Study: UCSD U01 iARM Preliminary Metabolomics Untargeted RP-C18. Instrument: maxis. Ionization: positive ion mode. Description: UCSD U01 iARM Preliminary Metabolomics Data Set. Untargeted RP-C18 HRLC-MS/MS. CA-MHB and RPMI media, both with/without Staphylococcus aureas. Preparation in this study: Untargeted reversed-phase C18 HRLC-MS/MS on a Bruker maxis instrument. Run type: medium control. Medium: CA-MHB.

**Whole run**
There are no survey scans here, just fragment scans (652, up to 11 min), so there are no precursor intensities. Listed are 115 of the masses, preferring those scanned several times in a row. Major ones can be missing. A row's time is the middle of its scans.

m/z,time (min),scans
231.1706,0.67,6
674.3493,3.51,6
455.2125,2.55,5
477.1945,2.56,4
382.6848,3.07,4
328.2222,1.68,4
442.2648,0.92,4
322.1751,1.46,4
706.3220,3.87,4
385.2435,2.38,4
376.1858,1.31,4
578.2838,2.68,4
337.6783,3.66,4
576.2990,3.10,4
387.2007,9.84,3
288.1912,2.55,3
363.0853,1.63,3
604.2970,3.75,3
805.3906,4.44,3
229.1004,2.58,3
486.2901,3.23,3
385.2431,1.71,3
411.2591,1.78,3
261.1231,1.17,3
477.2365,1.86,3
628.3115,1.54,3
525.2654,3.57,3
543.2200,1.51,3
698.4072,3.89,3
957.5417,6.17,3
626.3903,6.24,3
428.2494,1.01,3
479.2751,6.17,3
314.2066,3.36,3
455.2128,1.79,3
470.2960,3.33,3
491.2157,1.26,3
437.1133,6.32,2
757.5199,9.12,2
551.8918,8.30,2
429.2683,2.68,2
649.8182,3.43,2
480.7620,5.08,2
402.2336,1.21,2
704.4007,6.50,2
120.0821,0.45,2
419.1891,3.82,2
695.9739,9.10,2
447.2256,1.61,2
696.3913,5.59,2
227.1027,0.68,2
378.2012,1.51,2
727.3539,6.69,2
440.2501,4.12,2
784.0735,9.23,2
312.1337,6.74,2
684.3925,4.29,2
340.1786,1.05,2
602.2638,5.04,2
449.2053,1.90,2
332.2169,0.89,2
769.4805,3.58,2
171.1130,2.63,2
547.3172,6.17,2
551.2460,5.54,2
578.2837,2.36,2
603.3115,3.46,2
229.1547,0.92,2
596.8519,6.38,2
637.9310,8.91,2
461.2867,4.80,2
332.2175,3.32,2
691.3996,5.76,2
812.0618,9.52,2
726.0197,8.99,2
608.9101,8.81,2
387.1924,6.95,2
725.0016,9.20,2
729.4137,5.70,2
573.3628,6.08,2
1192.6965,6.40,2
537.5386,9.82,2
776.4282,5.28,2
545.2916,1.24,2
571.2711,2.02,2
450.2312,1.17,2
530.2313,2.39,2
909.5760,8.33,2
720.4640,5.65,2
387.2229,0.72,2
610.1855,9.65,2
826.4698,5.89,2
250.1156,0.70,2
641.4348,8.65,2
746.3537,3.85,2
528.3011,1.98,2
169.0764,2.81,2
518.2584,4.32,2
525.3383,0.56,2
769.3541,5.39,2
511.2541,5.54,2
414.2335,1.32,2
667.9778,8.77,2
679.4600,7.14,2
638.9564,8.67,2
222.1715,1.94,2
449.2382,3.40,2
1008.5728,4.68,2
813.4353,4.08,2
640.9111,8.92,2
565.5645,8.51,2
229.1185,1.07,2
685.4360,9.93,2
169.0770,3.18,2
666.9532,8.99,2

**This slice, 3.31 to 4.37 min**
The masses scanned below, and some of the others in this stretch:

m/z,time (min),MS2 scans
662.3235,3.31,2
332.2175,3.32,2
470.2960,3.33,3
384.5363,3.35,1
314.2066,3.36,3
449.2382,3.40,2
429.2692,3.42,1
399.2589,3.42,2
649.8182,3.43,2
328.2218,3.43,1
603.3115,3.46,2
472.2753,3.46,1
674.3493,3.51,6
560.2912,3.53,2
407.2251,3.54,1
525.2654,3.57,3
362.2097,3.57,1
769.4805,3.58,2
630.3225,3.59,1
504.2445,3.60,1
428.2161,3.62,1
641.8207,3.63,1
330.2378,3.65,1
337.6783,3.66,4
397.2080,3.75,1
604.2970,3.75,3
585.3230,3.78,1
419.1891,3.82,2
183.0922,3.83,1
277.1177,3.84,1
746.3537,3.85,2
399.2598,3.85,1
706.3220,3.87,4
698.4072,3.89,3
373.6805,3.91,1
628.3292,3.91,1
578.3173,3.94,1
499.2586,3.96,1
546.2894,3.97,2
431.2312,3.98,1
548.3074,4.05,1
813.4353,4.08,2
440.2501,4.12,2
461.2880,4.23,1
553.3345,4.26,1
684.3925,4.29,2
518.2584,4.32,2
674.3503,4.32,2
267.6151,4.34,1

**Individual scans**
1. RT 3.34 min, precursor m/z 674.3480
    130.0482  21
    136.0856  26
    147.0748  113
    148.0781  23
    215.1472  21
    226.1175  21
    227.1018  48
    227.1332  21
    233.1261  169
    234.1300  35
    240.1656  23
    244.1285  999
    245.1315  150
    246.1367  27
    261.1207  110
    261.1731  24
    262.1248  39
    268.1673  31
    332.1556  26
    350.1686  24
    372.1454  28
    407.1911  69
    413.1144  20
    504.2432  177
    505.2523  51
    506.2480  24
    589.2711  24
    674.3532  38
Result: C32H48N7O9+; most likely C32H47N7O9 as [M+H]+. No structure assigned. (p = 0.94).
Annotated peaks: 674.3532 C32H48N7O9+ precursor | 505.2523 C26H37N2O8+ (C6H11N5O lost) | 261.1207 C9H17N4O5+ | 233.1261 C8H17N4O4+
Structure candidates for C32H47N7O9 [M+H]+, most likely first: CC(N)C(=O)NC(C(=O)N1CCCC1C(=O)NC(Cc1ccc(O)cc1)C(=O)N1CCCC1C(=O)NC(CCC(N)=O)C(=O)O)C(C)C (0.51) | none of these (0.49)

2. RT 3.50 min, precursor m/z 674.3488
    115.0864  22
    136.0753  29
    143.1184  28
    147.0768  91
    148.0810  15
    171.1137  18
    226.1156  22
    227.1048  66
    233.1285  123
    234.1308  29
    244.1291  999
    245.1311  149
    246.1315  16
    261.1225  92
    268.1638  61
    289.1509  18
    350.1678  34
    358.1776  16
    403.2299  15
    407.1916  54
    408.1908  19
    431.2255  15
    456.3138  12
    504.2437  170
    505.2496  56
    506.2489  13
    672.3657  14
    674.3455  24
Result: Tentatively CC(N)C(=O)NC(C(=O)N1CCCC1C(=O)NC(Cc1ccc(O)cc1)C(=O)N1CCCC1C(=O)NC(CCC(N)=O)C(=O)O)C(C)C or a related isomer (C32H47N7O9, [M+H]+). (p = 0.50).
Annotated peaks: 674.3455 C32H48N7O9+ precursor | 233.1285 C13H17N2O2+ | 147.0768 C5H11N2O3+

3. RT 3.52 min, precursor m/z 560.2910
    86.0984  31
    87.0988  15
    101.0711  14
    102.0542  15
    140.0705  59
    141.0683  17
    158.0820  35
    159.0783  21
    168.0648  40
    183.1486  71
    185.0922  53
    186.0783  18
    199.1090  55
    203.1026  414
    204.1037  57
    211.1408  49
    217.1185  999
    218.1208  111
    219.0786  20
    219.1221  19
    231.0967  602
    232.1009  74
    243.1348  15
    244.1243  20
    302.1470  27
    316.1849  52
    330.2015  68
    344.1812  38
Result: C24H42N5O10+; most likely C24H41N5O10 as [M+H]+. No structure assigned. (p = 0.98).
Annotated peaks: 217.1185 C9H17N2O4+ | 211.1408 C6H19N4O4+ | 203.1026 C8H15N2O4+ | 199.1090 C9H15N2O3+ | 185.0922 C8H13N2O3+ | 140.0705 C7H10NO2+
Structure candidates for C24H41N5O10 [M+H]+, most likely first: CCC(C)C(NC(=O)C(CCC(=O)O)NC(=O)C(N)C(C)O)C(=O)N1CCCC1C(=O)NC(C(=O)O)C(C)O (in silico) (0.12) | CC(C)CC(NC(=O)C(CCC(=O)O)NC(=O)C(N)C(C)O)C(=O)N1CCCC1C(=O)NC(C(=O)O)C(C)O (in silico) (0.07) | none of these (0.81)

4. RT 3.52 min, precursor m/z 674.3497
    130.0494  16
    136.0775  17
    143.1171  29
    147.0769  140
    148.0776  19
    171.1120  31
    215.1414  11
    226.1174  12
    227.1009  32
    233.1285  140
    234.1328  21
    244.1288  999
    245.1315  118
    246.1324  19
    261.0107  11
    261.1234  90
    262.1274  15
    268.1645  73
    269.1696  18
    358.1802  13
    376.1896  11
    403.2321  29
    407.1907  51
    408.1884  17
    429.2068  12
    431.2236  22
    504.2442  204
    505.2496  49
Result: Tentatively CC(N)C(=O)NC(C(=O)N1CCCC1C(=O)NC(Cc1ccc(O)cc1)C(=O)N1CCCC1C(=O)NC(CCC(N)=O)C(=O)O)C(C)C or a related isomer (C32H47N7O9, [M+H]+). (p = 0.51).
Annotated peaks: 261.1234 C14H17N2O3+ | 233.1285 C13H17N2O2+ | 147.0769 C5H11N2O3+

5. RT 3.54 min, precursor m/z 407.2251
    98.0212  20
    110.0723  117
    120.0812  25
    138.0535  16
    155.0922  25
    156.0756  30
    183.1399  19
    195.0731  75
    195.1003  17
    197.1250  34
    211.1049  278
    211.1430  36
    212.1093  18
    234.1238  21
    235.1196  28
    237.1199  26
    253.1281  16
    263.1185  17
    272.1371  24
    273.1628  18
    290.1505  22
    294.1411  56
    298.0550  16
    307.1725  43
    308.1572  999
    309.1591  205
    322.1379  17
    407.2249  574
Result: C18H32N4NaO5+; most likely C18H32N4O5 as [M+Na]+. No structure assigned. (p = 0.97). Likely class: Polypeptides.
Annotated peaks: 407.2249 C18H32N4NaO5+ precursor | 308.1572 C13H23N3NaO4+ (C5H9NO lost) | 307.1725 C13H24N4NaO3+ (C5H8O2 lost) | 294.1411 C12H21N3NaO4+ (C6H11NO lost) | 110.0723 C5H8N3+
Structure candidates for C18H32N4O5 [M+Na]+, most likely first: CCC(C)C(N)C(=O)NCC(=O)N1CCCC1C(=O)NC(C(=O)O)C(C)C (in silico) (0.09) | CC(C)CC(N)C(=O)NCC(=O)N1CCCC1C(=O)NC(C(=O)O)C(C)C (in silico) (0.07) | none of these (0.84)

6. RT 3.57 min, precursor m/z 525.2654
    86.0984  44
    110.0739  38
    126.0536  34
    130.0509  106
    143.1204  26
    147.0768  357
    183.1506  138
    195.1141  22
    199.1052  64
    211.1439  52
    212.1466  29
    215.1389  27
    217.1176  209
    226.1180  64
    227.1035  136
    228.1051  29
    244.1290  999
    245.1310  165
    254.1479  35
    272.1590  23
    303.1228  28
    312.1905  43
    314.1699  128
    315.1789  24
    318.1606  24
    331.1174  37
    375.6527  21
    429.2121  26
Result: Tentative composition C23H37N6O8+. (p = 0.53).
Annotated peaks: 244.1290 C10H18N3O4+ | 211.1439 C11H19N2O2+ | 199.1052 C4H15N4O5+ | 183.1506 C10H19N2O+ | 147.0768 C5H11N2O3+ | 130.0509 C5H8NO3+ | 86.0984 C5H12N+

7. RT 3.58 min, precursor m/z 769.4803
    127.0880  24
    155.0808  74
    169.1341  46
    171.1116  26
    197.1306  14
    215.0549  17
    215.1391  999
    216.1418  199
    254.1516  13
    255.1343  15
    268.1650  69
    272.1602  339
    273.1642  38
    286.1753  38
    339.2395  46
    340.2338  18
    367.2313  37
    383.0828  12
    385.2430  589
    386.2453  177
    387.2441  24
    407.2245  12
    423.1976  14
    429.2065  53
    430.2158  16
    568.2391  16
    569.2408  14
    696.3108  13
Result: Comes out with scan 5, and the two masses fit one molecule, C18H32N4O5, as [M+Na]+ there and [2M+H]+ here. The ion is then C36H65N8O10+.
Annotated peaks: 169.1341 C9H17N2O+

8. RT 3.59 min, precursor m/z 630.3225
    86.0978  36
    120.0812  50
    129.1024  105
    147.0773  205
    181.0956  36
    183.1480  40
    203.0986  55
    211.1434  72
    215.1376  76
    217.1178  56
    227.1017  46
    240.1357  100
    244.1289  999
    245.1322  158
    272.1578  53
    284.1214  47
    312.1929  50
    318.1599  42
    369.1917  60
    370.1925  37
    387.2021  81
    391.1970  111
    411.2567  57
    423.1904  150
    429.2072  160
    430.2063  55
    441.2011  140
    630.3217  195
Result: C30H44N7O8+; most likely C30H43N7O8 as [M+H]+. No structure assigned. (p = 0.86).
Annotated peaks: 630.3217 C30H44N7O8+ precursor | 272.1578 C7H22N5O6+ | 240.1357 C11H18N3O3+ | 147.0773 C5H11N2O3+ | 129.1024 C6H13N2O+ | 120.0812 C8H10N+
Structure candidates for C30H43N7O8 [M+H]+, most likely first: NCCCCC(NC(=O)C1CCC(=O)N1)C(=O)NC(Cc1ccccc1)C(=O)N1CCCC1C(=O)NC(CCC(N)=O)C(=O)O (in silico) (0.21) | none of these (0.79)

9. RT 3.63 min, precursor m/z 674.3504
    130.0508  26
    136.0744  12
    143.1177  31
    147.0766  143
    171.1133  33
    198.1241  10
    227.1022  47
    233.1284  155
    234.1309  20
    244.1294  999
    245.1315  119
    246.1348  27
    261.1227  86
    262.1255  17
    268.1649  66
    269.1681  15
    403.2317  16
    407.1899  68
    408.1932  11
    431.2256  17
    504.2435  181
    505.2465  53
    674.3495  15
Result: Tentatively CC(N)C(=O)NC(C(=O)N1CCCC1C(=O)NC(Cc1ccc(O)cc1)C(=O)N1CCCC1C(=O)NC(CCC(N)=O)C(=O)O)C(C)C or a related isomer (C32H47N7O9, [M+H]+). (p = 0.51).
Annotated peaks: 674.3495 C32H48N7O9+ precursor | 233.1284 C13H17N2O2+ | 147.0766 C5H11N2O3+

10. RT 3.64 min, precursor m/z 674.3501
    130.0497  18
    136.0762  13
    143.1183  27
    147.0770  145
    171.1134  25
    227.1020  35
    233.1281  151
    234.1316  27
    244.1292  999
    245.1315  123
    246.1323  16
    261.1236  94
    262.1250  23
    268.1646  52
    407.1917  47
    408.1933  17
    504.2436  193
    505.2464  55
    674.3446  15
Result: Tentatively CC(N)C(=O)NC(C(=O)N1CCCC1C(=O)NC(Cc1ccc(O)cc1)C(=O)N1CCCC1C(=O)NC(CCC(N)=O)C(=O)O)C(C)C or a related isomer (C32H47N7O9, [M+H]+). (p = 0.51).
Annotated peaks: 261.1236 C14H17N2O3+ | 233.1281 C13H17N2O2+ | 147.0770 C5H11N2O3+

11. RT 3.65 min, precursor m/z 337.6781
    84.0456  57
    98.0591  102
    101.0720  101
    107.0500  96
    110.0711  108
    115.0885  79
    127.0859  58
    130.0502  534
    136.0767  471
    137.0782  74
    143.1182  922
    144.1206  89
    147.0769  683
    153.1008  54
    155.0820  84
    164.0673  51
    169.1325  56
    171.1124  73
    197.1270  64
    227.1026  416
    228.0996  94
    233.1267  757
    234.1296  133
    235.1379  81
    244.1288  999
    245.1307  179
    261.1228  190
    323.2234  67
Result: Low-mass fragments fit 115.0885 C5H11N2O+, 101.0720 C4H9N2O+, 84.0456 C4H6NO+.

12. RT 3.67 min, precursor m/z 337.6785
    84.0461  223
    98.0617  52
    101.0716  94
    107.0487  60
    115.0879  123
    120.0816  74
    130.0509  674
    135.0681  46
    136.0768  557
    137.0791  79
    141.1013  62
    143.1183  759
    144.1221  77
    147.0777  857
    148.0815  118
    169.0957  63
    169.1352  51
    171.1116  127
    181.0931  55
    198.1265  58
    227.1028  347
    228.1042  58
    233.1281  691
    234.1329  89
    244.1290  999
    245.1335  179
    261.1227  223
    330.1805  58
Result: Low-mass fragments fit 120.0816 C8H10N+, 115.0879 C5H11N2O+, 101.0716 C4H9N2O+, 84.0461 C4H6NO+. Often a marker: 84.0461 (glutamate or glutamine fragment); isomers are possible.

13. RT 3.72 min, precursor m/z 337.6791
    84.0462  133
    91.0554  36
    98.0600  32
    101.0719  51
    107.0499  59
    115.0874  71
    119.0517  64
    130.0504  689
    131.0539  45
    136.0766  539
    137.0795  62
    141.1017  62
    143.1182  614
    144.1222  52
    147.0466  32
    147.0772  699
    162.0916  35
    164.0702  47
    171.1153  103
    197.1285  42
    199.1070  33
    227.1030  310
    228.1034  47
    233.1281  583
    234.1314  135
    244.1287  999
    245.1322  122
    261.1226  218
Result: Low-mass fragments fit 115.0874 C5H11N2O+, 101.0719 C4H9N2O+, 84.0462 C4H6NO+.

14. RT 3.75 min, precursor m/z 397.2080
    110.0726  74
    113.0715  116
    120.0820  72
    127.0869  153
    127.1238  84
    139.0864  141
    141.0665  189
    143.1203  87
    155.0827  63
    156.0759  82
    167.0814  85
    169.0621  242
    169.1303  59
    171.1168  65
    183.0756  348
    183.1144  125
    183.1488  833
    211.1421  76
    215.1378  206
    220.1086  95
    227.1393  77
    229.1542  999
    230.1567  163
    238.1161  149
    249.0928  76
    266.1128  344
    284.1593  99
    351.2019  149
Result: C18H29N4O6+; most likely C18H28N4O6 as [M+H]+. No structure assigned. (p = 0.93). Likely class: Polypeptides.
Annotated peaks: 351.2019 C17H27N4O4+ (CH2O2 lost) | 284.1593 C13H22N3O4+ (C5H7NO2 lost) | 266.1128 C12H16N3O4+ (C6H13NO2 lost) | 229.1542 C11H21N2O3+ (C7H8N2O3 lost) | 227.1393 C11H19N2O3+ (C7H10N2O3 lost) | 220.1086 C11H14N3O2+ (C7H15NO4 lost) | 215.1378 C10H19N2O3+ (C8H10N2O3 lost) | 211.1421 C6H19N4O4+ (C12H10O2 lost) | 183.1488 C10H19N2O+ | 183.1144 C9H15N2O2+ | 183.0756 C8H11N2O3+ | 171.1168 C13H15+ | 169.0621 C7H9N2O3+ | 167.0814 C8H11N2O2+ | 156.0759 C6H10N3O2+ | 155.0827 C7H11N2O2+ | 141.0665 C6H9N2O2+ | 139.0864 C7H11N2O+ | 127.1238 C7H15N2+ | 127.0869 C6H11N2O+ | 120.0820 C8H10N+ | 113.0715 C5H9N2O+ | 110.0726 C5H8N3+
Structure candidates for C18H28N4O6 [M+H]+, most likely first: CCC(C)C(NC(=O)C1CCCN1C(=O)CNC(=O)C1CCC(=O)N1)C(=O)O (in silico) (0.12) | CC(C)CC(NC(=O)C1CCCN1C(=O)CNC(=O)C1CCC(=O)N1)C(=O)O (in silico) (0.06) | none of these (0.82)

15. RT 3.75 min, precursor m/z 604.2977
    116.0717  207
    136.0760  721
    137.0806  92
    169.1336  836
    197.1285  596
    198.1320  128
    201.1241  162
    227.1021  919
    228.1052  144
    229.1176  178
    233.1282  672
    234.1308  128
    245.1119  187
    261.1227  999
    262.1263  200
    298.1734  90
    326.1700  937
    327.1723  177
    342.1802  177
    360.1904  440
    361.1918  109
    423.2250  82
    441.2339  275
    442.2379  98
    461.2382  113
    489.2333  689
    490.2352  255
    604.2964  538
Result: Likely beta-casochemotide-1, CC(C)C(NC(=O)C1CCCN1C(=O)C(N)Cc1ccc(O)cc1)C(=O)NC(CCC(=O)O)C(=O)N1CCCC1C(=O)O or a close isomer (C29H41N5O9, [M+H]+). (p = 0.74).
Annotated peaks: 604.2964 C29H42N5O9+ precursor | 489.2333 C24H33N4O7+ (C5H9NO2 lost) | 461.2382 C23H33N4O6+ (C6H9NO3 lost) | 298.1734 C9H24N5O6+ | 233.1282 C13H17N2O2+ | 201.1241 C9H17N2O3+ | 197.1285 C10H17N2O2+ | 169.1336 C9H17N2O+ | 136.0760 C8H10NO+ | 116.0717 C5H10NO2+

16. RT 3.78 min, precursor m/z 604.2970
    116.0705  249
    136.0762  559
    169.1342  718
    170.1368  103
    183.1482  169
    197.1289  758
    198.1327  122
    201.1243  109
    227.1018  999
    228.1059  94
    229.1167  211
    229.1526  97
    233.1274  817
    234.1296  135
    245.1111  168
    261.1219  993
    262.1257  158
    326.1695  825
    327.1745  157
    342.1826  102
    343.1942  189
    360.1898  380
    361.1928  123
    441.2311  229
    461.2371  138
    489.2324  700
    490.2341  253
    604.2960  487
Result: Likely beta-casochemotide-1, CC(C)C(NC(=O)C1CCCN1C(=O)C(N)Cc1ccc(O)cc1)C(=O)NC(CCC(=O)O)C(=O)N1CCCC1C(=O)O or a close isomer (C29H41N5O9, [M+H]+). (p = 0.74).
Annotated peaks: 604.2960 C29H42N5O9+ precursor | 489.2324 C24H33N4O7+ (C5H9NO2 lost) | 461.2371 C23H33N4O6+ (C6H9NO3 lost) | 342.1826 C19H24N3O3+ | 201.1243 C9H17N2O3+ | 197.1289 C10H17N2O2+ | 169.1342 C9H17N2O+ | 136.0762 C8H10NO+ | 116.0705 C5H10NO2+

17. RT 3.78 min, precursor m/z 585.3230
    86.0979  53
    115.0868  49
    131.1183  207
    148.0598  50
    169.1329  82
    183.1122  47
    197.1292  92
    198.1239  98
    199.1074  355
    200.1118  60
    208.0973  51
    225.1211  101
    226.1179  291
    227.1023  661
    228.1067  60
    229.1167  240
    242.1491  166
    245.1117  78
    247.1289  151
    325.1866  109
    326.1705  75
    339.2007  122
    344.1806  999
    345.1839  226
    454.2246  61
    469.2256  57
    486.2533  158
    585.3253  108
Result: C26H45N6O9+; most likely C26H44N6O9 as [M+H]+. No structure assigned. (p = 0.99).
Annotated peaks: 585.3253 C26H45N6O9+ precursor | 486.2533 C21H36N5O8+ (C5H9NO lost) | 225.1211 C6H17N4O5+ | 208.0973 C11H14NO3+ | 199.1074 C9H15N2O3+ | 198.1239 C9H16N3O2+ | 197.1292 C10H17N2O2+ | 148.0598 C5H10NO4+ | 131.1183 C6H15N2O+ | 115.0868 C5H11N2O+ | 86.0979 C5H12N+

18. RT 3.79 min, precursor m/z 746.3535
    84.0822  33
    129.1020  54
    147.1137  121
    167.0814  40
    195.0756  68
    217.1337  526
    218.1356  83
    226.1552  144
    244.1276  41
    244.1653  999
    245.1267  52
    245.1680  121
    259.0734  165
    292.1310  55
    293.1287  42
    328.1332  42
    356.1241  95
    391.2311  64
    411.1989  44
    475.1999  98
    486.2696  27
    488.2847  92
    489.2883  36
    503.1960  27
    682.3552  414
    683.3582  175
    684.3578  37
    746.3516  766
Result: C35H52N7O9S+; most likely C35H51N7O9S as [M+H]+. No structure assigned. (p = 0.96).
Annotated peaks: 746.3516 C35H52N7O9S+ precursor | 244.1653 C11H22N3O3+ | 226.1552 C11H20N3O2+ | 217.1337 C13H17N2O+ | 167.0814 C8H11N2O2+ | 147.1137 C6H15N2O2+ | 129.1020 C6H13N2O+
Structure candidates for C35H51N7O9S [M+H]+, most likely first: CS(=O)CCC(NC(=O)C1CCC(=O)N1)C(=O)N1CCCC1C(=O)NC(Cc1ccccc1)C(=O)N1CCCC1C(=O)NC(CCCCN)C(=O)O (in silico) (0.20) | none of these (0.80)

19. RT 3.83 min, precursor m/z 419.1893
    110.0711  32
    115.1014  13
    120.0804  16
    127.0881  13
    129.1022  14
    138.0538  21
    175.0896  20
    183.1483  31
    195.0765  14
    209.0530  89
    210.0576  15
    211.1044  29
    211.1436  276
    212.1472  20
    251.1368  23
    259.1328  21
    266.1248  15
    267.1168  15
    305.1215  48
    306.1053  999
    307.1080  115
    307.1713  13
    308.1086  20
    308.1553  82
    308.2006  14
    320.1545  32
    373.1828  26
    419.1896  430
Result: Appears at about the same time as scan 14, and together they fit one molecule, C18H28N4O6, as [M+H]+ there and [M+Na]+ here. That would make the ion C18H28N4NaO6+.
Annotated peaks: 419.1896 C18H28N4NaO6+ precursor | 306.1053 C12H17N3NaO5+ (C6H11NO lost) | 305.1215 C12H18N4NaO4+ (C6H10O2 lost)
Structure candidates for C18H28N4O6 [M+Na]+, most likely first: CCC(C)C(NC(=O)C1CCCN1C(=O)CNC(=O)C1CCC(=O)N1)C(=O)O (in silico) (0.15) | CC(C)CC(NC(=O)C1CCCN1C(=O)CNC(=O)C1CCC(=O)N1)C(=O)O (in silico) (0.05) | none of these (0.80)

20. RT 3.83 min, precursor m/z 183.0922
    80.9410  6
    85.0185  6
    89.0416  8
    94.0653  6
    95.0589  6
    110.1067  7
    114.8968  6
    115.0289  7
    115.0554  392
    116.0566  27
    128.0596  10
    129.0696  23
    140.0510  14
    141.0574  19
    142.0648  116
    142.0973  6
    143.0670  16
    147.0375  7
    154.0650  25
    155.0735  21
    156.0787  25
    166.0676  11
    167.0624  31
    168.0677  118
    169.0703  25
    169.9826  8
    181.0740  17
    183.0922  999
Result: Best structure, with high confidence: Harman, Cc1nccc2c1[nH]c1ccccc12 (C12H10N2, [M+H]+). (p = 0.91). Likely class: Harmala alkaloids.
Annotated peaks: 183.0922 C12H11N2+ precursor | 167.0624 C11H7N2+ (CH4 lost) | 154.0650 C11H8N+ (CH3N lost) | 142.0648 C10H8N+ (C2H3N lost) | 129.0696 C10H9+ (C2H2N2 lost) | 115.0554 C9H7+ (C3H4N2 lost)
Structure candidates for C12H10N2 [M+H]+, most likely first: Harman, Cc1nccc2c1[nH]c1ccccc12 (0.91) | none of these (0.09)

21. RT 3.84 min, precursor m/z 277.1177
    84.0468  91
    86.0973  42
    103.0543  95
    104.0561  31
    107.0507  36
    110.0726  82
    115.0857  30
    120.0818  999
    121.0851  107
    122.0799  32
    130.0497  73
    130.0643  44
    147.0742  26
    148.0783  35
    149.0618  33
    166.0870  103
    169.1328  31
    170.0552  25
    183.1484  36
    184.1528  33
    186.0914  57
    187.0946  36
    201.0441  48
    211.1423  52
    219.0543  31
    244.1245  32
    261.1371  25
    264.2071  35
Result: Tentative composition C14H17N2O4+. (p = 0.87).
Annotated peaks: 186.0914 C12H12NO+ (C2H5NO3 lost) | 166.0870 C9H12NO2+ (C5H5NO2 lost) | 130.0643 C9H8N+ (C5H9NO4 lost) | 130.0497 C5H8NO3+ (C9H9NO lost) | 120.0818 C8H10N+ (C6H7NO4 lost) | 103.0543 C8H7+ (C6H10N2O4 lost) | 86.0973 C5H12N+ (C9H5NO4 lost)
Structure candidates for C14H18N2O5 [M+H-H2O]+, most likely first: Glutamylphenylalanine, NC(CCC(=O)NC(Cc1ccccc1)C(=O)O)C(=O)O (0.25) | none of these (0.75)

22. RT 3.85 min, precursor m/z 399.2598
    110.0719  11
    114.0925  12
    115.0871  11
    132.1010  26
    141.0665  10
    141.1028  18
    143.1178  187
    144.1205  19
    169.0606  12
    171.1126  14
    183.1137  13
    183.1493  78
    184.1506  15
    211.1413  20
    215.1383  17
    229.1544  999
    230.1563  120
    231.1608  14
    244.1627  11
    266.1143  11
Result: C19H35N4O5+; most likely C19H34N4O5 as [M+H]+. No structure assigned. (p = 0.99).
Annotated peaks: 229.1544 C11H21N2O3+ (C8H14N2O2 lost) | 183.1493 C10H19N2O+ | 143.1178 C7H15N2O+
Structure candidates for C19H34N4O5 [M+H]+, most likely first: CCC(C)C(NC(=O)C1CCCN1C(=O)C(NC(=O)C(C)N)C(C)C)C(=O)O (0.18) | none of these (0.82)

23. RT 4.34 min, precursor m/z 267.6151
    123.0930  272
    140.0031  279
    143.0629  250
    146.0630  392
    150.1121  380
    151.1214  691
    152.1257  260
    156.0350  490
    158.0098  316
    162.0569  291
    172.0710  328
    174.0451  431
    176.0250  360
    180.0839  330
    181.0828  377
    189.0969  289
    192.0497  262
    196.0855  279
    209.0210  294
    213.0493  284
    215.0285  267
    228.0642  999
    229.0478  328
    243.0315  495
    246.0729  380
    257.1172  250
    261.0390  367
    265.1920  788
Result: Unassigned.

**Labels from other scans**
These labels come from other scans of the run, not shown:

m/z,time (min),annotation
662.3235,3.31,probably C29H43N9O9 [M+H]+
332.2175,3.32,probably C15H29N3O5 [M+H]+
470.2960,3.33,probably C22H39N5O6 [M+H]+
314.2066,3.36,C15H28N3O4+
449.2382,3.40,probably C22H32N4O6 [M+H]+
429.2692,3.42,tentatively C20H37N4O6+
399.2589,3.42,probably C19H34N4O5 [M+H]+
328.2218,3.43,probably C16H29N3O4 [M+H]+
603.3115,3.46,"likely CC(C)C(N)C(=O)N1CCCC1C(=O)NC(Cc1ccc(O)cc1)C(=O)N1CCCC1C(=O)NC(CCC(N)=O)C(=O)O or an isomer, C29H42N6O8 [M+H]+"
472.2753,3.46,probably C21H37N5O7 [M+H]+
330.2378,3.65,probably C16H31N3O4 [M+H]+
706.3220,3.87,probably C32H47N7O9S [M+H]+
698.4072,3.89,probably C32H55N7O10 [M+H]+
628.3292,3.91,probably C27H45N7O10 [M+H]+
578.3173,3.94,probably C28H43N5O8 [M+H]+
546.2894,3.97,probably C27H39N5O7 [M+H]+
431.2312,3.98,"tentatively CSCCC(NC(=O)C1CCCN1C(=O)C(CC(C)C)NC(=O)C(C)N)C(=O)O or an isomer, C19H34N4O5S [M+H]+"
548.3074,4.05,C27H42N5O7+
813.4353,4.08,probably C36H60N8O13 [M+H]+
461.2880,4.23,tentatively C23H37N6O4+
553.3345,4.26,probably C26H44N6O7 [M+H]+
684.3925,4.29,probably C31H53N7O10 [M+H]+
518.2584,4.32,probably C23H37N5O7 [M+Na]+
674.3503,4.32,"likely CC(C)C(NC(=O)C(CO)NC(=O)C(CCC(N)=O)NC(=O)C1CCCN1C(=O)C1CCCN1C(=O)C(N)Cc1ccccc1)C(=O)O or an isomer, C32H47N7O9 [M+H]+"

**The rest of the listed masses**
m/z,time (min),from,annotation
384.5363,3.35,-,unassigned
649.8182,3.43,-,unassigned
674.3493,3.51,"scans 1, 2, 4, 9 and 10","tentatively CC(N)C(=O)NC(C(=O)N1CCCC1C(=O)NC(Cc1ccc(O)cc1)C(=O)N1CCCC1C(=O)NC(CCC(N)=O)C(=O)O)C(C)C or an isomer, C32H47N7O9 [M+H]+"
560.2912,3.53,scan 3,probably C24H41N5O10 [M+H]+
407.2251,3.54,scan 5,probably C18H32N4O5 [M+Na]+
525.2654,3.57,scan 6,tentatively C23H37N6O8+
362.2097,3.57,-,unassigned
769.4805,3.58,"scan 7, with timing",probably [2M+H]+ of the molecule that gives 407.2251 (C18H32N4O5)
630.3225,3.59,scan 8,probably C30H43N7O8 [M+H]+
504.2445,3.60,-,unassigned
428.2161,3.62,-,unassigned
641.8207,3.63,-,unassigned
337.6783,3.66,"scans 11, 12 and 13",unassigned
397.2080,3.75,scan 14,probably C18H28N4O6 [M+H]+
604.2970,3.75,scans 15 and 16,"likely beta-casochemotide-1 or an isomer, C29H41N5O9 [M+H]+"
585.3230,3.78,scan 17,probably C26H44N6O9 [M+H]+
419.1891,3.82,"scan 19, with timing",probably [M+Na]+ of the molecule that gives 397.2080 (C18H28N4O6)
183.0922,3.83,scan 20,"Harman, C12H10N2 [M+H]+"
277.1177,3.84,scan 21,tentatively C14H17N2O4+
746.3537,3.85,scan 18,probably C35H51N7O9S [M+H]+
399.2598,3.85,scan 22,probably C19H34N4O5 [M+H]+
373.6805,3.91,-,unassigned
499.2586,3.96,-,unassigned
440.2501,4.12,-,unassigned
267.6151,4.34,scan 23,unassigned

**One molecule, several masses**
- At 3.54 min, 2 masses probably come from one molecule, C18H32N4O5: 407.2251 [M+Na]+ and 769.4805 [2M+H]+.
- At 3.75 min, 2 masses probably come from one molecule, C18H28N4O6: 397.2080 [M+H]+ and 419.1891 [M+Na]+.